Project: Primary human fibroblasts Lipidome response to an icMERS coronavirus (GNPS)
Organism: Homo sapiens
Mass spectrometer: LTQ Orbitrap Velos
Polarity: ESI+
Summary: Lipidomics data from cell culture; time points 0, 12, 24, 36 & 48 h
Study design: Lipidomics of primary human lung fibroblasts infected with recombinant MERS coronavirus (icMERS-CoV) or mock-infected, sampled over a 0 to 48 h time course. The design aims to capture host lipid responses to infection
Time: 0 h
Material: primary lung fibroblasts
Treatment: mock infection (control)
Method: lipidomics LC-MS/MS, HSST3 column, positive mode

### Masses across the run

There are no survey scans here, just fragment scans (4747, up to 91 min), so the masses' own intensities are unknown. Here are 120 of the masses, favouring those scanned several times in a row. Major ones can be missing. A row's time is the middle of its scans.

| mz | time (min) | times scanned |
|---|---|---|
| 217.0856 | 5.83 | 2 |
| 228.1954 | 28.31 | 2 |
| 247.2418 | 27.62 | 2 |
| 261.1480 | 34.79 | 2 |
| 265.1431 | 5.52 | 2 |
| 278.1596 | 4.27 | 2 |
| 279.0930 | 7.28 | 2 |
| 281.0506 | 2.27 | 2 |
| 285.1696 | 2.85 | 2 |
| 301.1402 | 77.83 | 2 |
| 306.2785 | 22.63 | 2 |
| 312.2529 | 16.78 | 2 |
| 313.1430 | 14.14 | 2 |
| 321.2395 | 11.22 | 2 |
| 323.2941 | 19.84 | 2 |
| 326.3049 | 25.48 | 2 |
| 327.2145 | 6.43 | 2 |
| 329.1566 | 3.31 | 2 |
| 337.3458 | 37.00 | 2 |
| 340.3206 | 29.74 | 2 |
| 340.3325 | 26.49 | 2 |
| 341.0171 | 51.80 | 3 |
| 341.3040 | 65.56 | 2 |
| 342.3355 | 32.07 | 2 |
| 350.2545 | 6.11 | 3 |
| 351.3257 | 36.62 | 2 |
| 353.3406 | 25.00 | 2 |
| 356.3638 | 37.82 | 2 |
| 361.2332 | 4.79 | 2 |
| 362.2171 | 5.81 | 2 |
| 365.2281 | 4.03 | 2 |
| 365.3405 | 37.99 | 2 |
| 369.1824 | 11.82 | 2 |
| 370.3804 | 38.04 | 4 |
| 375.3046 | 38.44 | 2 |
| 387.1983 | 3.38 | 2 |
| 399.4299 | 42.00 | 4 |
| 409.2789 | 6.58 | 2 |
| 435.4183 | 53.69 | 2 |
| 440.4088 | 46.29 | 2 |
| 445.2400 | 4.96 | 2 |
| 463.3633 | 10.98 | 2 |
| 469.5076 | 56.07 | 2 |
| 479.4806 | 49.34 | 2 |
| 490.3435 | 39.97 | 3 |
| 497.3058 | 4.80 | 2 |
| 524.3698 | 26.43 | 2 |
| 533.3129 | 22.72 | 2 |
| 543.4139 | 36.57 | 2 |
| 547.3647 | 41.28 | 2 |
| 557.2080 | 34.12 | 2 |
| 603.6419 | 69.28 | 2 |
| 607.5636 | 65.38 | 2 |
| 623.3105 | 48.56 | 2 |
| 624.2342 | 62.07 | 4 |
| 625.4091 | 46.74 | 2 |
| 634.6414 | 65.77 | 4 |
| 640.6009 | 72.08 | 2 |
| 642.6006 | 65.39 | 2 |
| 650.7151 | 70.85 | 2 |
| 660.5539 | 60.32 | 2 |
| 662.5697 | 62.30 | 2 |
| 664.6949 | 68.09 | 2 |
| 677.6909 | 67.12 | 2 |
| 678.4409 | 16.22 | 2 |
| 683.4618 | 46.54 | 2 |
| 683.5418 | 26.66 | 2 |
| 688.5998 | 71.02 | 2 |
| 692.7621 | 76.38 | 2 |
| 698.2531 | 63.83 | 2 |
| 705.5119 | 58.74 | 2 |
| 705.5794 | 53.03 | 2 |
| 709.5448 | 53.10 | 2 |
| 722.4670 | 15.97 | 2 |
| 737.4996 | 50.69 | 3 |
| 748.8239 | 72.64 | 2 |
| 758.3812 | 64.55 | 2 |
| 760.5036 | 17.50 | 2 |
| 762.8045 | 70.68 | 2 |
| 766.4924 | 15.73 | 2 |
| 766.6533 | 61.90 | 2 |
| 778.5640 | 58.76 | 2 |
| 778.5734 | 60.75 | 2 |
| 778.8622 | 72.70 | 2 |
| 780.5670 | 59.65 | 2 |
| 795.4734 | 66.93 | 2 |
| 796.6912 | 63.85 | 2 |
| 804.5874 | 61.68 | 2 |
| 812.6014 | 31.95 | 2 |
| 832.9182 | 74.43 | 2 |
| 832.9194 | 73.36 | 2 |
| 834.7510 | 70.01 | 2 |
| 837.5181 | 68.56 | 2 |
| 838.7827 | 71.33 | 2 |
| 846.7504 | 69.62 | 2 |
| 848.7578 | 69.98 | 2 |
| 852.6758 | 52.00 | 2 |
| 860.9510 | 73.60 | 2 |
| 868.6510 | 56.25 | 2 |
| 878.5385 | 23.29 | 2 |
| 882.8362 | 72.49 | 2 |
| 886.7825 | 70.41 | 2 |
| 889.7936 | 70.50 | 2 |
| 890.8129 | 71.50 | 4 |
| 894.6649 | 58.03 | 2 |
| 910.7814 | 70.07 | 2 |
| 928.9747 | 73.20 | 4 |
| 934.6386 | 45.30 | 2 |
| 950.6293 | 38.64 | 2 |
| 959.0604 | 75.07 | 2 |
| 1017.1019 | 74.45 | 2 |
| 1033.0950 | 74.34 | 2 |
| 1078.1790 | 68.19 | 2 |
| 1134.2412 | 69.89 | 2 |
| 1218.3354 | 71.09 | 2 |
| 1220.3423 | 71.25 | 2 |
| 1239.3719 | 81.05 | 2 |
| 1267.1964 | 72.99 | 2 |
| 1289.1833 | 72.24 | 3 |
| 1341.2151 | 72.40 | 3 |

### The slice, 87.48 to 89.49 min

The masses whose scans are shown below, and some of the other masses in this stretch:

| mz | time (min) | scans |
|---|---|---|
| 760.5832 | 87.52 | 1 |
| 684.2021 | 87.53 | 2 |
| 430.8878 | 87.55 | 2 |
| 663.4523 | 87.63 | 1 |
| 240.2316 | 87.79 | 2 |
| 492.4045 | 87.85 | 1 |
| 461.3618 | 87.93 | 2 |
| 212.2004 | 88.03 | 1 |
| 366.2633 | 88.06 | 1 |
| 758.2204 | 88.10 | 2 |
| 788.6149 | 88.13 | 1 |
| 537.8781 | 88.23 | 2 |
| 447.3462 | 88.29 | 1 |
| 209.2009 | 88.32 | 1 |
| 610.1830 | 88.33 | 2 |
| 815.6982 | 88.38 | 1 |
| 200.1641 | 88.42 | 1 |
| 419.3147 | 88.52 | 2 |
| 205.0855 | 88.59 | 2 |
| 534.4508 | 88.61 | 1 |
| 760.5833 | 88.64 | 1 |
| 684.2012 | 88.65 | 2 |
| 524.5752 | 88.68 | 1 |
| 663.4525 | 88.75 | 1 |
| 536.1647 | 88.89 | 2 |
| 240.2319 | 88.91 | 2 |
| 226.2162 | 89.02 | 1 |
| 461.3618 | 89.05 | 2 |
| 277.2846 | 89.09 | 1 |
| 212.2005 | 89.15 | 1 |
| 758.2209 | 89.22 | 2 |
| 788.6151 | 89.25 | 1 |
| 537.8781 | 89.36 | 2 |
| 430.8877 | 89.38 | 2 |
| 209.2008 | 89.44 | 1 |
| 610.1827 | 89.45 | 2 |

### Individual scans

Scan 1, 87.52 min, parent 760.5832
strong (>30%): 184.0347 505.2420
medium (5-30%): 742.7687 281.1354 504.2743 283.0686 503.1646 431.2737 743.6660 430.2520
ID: Tentatively the lipid PA 39:2 (C42H79O8P, [M+NH4]+).
Peaks:
431.2737: C19H44O8P+
430.2520: C18H41NO8P+
281.1354: C15H21O5+
184.0347: C8H8O5+•

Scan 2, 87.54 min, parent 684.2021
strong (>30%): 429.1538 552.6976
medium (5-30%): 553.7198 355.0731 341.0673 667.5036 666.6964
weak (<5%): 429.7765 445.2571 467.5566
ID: Likely siloxane background ion. A better scan would help confirm this.

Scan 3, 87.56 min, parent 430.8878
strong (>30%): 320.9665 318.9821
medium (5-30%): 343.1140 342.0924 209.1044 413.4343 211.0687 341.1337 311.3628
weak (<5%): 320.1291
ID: Likely inorganic or metal-containing ion. A better scan would help confirm this.

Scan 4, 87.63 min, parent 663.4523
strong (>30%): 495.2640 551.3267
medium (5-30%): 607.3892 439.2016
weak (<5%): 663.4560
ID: [M+H]+ of C42H63O4P; probably Tris(2,4-di-tert-butylphenyl)phosphate, CC(C)(C)c1ccc(OP(=O)(Oc2ccc(C(C)(C)C)cc2C(C)(C)C)Oc2ccc(C(C)(C)C)cc2C(C)(C)C)c(C(C)(C)C)c1 or a near isomer. Class: Organic phosphoric acids and derivatives.
Peaks:
663.4560: precursor
607.3892: C38H56O4P+ loss of C4H8
551.3267: C34H48O4P+
495.2640: C30H40O4P+
439.2016: C26H32O4P+
Structure candidates for C42H63O4P [M+H]+, most likely first:
Tris(2,4-di-tert-butylphenyl)phosphate, CC(C)(C)c1ccc(OP(=O)(Oc2ccc(C(C)(C)C)cc2C(C)(C)C)Oc2ccc(C(C)(C)C)cc2C(C)(C)C)c(C(C)(C)C)c1: 49%
tris(3,5-ditert-butylphenyl) phosphate, CC(C)(C)c1cc(OP(=O)(Oc2cc(C(C)(C)C)cc(C(C)(C)C)c2)Oc2cc(C(C)(C)C)cc(C(C)(C)C)c2)cc(C(C)(C)C)c1: 4%
other: 47%

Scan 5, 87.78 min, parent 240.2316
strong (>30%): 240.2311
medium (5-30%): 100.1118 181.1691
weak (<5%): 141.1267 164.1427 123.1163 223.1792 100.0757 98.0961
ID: Tentative composition C15H30NO+.
Peaks:
240.2311: precursor
141.1267: C9H17O+ loss of C6H13N
123.1163: C9H15+
100.1118: C6H14N+

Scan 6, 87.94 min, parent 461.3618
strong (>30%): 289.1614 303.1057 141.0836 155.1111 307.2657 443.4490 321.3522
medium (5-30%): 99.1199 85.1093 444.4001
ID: Tentative composition C29H49O4+. Much of the strong signal is not assigned to this ion.

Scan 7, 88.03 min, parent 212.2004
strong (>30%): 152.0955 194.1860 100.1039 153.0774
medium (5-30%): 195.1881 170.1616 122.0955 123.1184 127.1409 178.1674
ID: Tentative composition C13H26NO+. Much of the strong signal is not assigned to this ion.

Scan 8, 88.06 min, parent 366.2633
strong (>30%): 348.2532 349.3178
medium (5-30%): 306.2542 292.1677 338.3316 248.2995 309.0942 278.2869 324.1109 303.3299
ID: C21H36NO4+; most likely C21H35NO4 as [M+H]+. No structure assigned.
Peaks:
348.2532: C21H34NO3+ loss of H2O
306.2542: C20H34O2+•
292.1677: C17H24O4+•

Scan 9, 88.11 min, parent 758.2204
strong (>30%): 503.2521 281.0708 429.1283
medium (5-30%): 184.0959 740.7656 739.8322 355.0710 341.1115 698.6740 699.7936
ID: Likely siloxane background ion. A better scan would help confirm this.

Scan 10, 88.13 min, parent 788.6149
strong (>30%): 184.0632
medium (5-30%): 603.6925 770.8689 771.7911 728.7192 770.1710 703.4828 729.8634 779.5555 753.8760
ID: Tentative composition C44H87NO8P+. Class: Glycerophospholipids.

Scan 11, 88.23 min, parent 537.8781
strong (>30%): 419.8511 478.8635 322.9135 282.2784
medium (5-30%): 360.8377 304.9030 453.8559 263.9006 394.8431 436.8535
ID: Likely inorganic or metal-containing ion.

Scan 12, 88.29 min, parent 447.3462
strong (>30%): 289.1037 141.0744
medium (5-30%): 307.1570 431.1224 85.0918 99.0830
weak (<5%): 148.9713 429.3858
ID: Tentative composition C28H47O4+. Much of the strong signal is not assigned to this ion.

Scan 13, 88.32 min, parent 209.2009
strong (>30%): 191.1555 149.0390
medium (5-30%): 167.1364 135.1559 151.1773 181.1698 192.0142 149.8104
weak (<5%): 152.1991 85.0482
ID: Composition C13H25N2+; not identified further. A better scan would help confirm this. Much of the strong signal is not assigned to this ion.

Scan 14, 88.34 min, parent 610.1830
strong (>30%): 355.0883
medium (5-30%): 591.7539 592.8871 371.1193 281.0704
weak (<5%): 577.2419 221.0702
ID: Likely siloxane background ion. A better scan would help confirm this.

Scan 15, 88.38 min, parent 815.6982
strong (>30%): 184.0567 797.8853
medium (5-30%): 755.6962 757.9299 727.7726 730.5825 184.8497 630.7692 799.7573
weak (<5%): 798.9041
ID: Tentative composition C47H96N2O6P+. Much of the strong signal is not assigned to this ion.

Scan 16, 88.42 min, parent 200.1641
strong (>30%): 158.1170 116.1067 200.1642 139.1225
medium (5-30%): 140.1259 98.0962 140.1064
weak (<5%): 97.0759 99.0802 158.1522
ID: C11H22NO2+; most likely C11H21NO2 as [M+H]+. No structure assigned.
Peaks:
200.1642: precursor
158.1170: C8H16NO2+ loss of C3H6
140.1064: C8H14NO+ loss of C3H8O
116.1067: C6H14NO+ loss of C5H8O
98.0962: C6H12N+

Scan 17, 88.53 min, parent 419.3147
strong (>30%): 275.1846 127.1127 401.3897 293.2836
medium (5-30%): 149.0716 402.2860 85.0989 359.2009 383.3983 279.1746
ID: Tentative composition C26H43O4+. A better scan would help confirm this.

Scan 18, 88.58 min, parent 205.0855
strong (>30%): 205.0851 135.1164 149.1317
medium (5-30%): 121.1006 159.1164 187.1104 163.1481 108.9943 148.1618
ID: Composition C12H13O3+; not identified further. A better scan would help confirm this.

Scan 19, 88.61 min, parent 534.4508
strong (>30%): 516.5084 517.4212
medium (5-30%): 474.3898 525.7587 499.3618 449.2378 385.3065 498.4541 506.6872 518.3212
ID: Tentative composition C33H60NO4+.

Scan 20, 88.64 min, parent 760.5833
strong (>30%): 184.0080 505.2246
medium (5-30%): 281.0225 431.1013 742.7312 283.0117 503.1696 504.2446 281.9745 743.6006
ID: Composition C42H83NO8P+; not identified further.

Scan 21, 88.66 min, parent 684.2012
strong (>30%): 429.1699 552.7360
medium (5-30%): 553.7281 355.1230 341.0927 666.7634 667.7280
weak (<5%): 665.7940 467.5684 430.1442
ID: Likely siloxane background ion. A better scan would help confirm this.

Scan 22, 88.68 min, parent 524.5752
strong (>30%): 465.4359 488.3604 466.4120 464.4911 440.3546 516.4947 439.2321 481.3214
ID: Tentative composition C35H74NO+. A better scan would help confirm this.

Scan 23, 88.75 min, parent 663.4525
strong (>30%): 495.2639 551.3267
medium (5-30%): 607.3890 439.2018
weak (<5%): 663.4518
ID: [M+H]+ of C42H63O4P; probably Tris(2,4-di-tert-butylphenyl)phosphate, CC(C)(C)c1ccc(OP(=O)(Oc2ccc(C(C)(C)C)cc2C(C)(C)C)Oc2ccc(C(C)(C)C)cc2C(C)(C)C)c(C(C)(C)C)c1 or a near isomer. Class: Organic phosphoric acids and derivatives.
Peaks:
663.4518: precursor
607.3890: C38H56O4P+ loss of C4H8
551.3267: C34H48O4P+
495.2639: C30H40O4P+
439.2018: C26H32O4P+
Structure candidates for C42H63O4P [M+H]+, most likely first:
Tris(2,4-di-tert-butylphenyl)phosphate, CC(C)(C)c1ccc(OP(=O)(Oc2ccc(C(C)(C)C)cc2C(C)(C)C)Oc2ccc(C(C)(C)C)cc2C(C)(C)C)c(C(C)(C)C)c1: 49%
tris(3,5-ditert-butylphenyl) phosphate, CC(C)(C)c1cc(OP(=O)(Oc2cc(C(C)(C)C)cc(C(C)(C)C)c2)Oc2cc(C(C)(C)C)cc(C(C)(C)C)c2)cc(C(C)(C)C)c1: 4%
other: 47%

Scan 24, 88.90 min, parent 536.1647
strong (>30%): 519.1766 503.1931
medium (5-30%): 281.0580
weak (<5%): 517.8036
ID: Likely siloxane background ion. A better scan would help confirm this.

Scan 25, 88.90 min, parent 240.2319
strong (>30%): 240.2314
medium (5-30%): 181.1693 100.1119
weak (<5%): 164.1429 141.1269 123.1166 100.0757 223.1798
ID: Tentative composition C15H30NO+.

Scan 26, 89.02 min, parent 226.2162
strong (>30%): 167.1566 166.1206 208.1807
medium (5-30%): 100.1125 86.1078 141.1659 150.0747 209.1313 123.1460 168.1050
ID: Tentative composition C14H28NO+. Much of the strong signal is not assigned to this ion.

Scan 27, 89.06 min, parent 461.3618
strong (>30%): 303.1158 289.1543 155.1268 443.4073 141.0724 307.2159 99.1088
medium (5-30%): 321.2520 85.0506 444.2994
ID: Tentative composition C29H49O4+. A better scan would help confirm this. Much of the strong signal is not assigned to this ion.

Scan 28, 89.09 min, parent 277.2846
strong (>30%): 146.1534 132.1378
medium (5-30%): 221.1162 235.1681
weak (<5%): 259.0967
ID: By mass alone: 146.1534 C8H20NO+, 132.1378 C7H18NO+. Formula: undetermined. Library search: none.

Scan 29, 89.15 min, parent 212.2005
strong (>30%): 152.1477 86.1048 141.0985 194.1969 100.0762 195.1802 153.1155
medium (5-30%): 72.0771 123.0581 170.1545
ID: Tentative composition C13H26NO+. Much of the strong signal is not assigned to this ion.

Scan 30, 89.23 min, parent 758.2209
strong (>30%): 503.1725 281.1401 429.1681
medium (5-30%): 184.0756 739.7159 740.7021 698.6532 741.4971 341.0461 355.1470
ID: Likely siloxane background ion. A better scan would help confirm this.

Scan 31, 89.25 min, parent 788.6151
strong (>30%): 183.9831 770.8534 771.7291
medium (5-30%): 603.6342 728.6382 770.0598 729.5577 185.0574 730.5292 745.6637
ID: Tentative composition C44H87NO8P+. A better scan would help confirm this.

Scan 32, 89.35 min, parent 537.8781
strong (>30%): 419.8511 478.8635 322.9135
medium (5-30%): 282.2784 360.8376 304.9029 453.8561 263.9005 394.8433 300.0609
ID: Likely inorganic or metal-containing ion.

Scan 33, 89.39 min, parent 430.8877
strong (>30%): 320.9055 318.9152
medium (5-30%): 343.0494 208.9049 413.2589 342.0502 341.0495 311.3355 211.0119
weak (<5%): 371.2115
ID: Likely inorganic or metal-containing ion. A better scan would help confirm this.

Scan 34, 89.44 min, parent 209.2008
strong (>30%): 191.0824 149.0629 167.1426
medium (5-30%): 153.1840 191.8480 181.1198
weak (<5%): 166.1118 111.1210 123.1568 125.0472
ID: Composition C13H25N2+; not identified further. A better scan would help confirm this. Much of the strong signal is not assigned to this ion.

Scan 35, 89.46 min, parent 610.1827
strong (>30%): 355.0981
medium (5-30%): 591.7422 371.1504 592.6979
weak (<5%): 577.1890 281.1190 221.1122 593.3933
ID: Likely siloxane background ion. A better scan would help confirm this.

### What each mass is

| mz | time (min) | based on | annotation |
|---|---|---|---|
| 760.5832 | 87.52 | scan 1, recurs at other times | tentatively PA 39:2, C42H79O8P [M+NH4]+ (perhaps background, or a peak's tail) |
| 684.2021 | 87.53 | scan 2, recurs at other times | probably a siloxane background ion (perhaps background, or a peak's tail) |
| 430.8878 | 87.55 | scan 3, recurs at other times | probably an inorganic or metal-containing ion (perhaps background, or a peak's tail) |
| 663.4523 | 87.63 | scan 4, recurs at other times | likely Tris(2,4-di-tert-butylphenyl)phosphate or an isomer, C42H63O4P [M+H]+, usually a lab contaminant (perhaps background, or a peak's tail) |
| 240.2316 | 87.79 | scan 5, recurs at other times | tentatively C15H30NO+ (perhaps background, or a peak's tail) |
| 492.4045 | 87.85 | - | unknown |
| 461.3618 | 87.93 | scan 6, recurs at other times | tentatively C29H49O4+ (the spectrum may be mixed) (perhaps background, or a peak's tail) |
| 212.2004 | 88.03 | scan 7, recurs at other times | tentatively C13H26NO+ (the spectrum may be mixed) (perhaps background, or a peak's tail) |
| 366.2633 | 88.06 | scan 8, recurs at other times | probably C21H35NO4 [M+H]+ (perhaps background, or a peak's tail) |
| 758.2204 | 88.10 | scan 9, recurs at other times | probably a siloxane background ion (perhaps background, or a peak's tail) |
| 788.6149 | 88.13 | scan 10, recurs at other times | tentatively C44H87NO8P+ (perhaps background, or a peak's tail) |
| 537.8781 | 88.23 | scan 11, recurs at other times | probably an inorganic or metal-containing ion (perhaps background, or a peak's tail) |
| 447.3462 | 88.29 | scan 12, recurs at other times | tentatively C28H47O4+ (the spectrum may be mixed) (perhaps background, or a peak's tail) |
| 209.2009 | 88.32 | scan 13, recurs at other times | probably C13H25N2+ (the spectrum may be mixed) (perhaps background, or a peak's tail) |
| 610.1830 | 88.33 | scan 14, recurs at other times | probably a siloxane background ion (perhaps background, or a peak's tail) |
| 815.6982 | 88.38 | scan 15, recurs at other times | tentatively C47H96N2O6P+ (the spectrum may be mixed) (perhaps background, or a peak's tail) |
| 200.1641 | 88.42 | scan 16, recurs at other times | probably C11H21NO2 [M+H]+ (perhaps background, or a peak's tail) |
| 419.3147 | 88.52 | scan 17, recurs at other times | tentatively C26H43O4+ (perhaps background, or a peak's tail) |
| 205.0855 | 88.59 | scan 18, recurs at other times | probably C12H13O3+ (perhaps background, or a peak's tail) |
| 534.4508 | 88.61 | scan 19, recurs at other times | tentatively C33H60NO4+ (perhaps background, or a peak's tail) |
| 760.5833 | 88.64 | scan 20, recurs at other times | probably C42H83NO8P+ (perhaps background, or a peak's tail) |
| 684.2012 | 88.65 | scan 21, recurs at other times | probably a siloxane background ion (perhaps background, or a peak's tail) |
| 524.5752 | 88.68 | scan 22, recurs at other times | tentatively C35H74NO+ (perhaps background, or a peak's tail) |
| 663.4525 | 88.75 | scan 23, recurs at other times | likely Tris(2,4-di-tert-butylphenyl)phosphate or an isomer, C42H63O4P [M+H]+, usually a lab contaminant (perhaps background, or a peak's tail) |
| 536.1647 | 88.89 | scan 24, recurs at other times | probably a siloxane background ion (perhaps background, or a peak's tail) |
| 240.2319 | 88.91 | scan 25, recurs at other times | tentatively C15H30NO+ (perhaps background, or a peak's tail) |
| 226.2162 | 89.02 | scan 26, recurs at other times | tentatively C14H28NO+ (the spectrum may be mixed) (perhaps background, or a peak's tail) |
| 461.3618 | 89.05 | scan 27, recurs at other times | tentatively C29H49O4+ (the spectrum may be mixed) (perhaps background, or a peak's tail) |
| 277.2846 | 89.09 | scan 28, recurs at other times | unknown (perhaps background, or a peak's tail) |
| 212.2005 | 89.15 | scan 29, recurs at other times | tentatively C13H26NO+ (the spectrum may be mixed) (perhaps background, or a peak's tail) |
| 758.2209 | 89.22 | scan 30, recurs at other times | probably a siloxane background ion (perhaps background, or a peak's tail) |
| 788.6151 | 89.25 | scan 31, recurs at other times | tentatively C44H87NO8P+ (perhaps background, or a peak's tail) |
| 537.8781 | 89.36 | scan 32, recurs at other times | probably an inorganic or metal-containing ion (perhaps background, or a peak's tail) |
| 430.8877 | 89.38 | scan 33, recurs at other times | probably an inorganic or metal-containing ion (perhaps background, or a peak's tail) |
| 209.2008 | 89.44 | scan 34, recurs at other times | probably C13H25N2+ (the spectrum may be mixed) (perhaps background, or a peak's tail) |
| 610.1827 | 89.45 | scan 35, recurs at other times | probably a siloxane background ion (perhaps background, or a peak's tail) |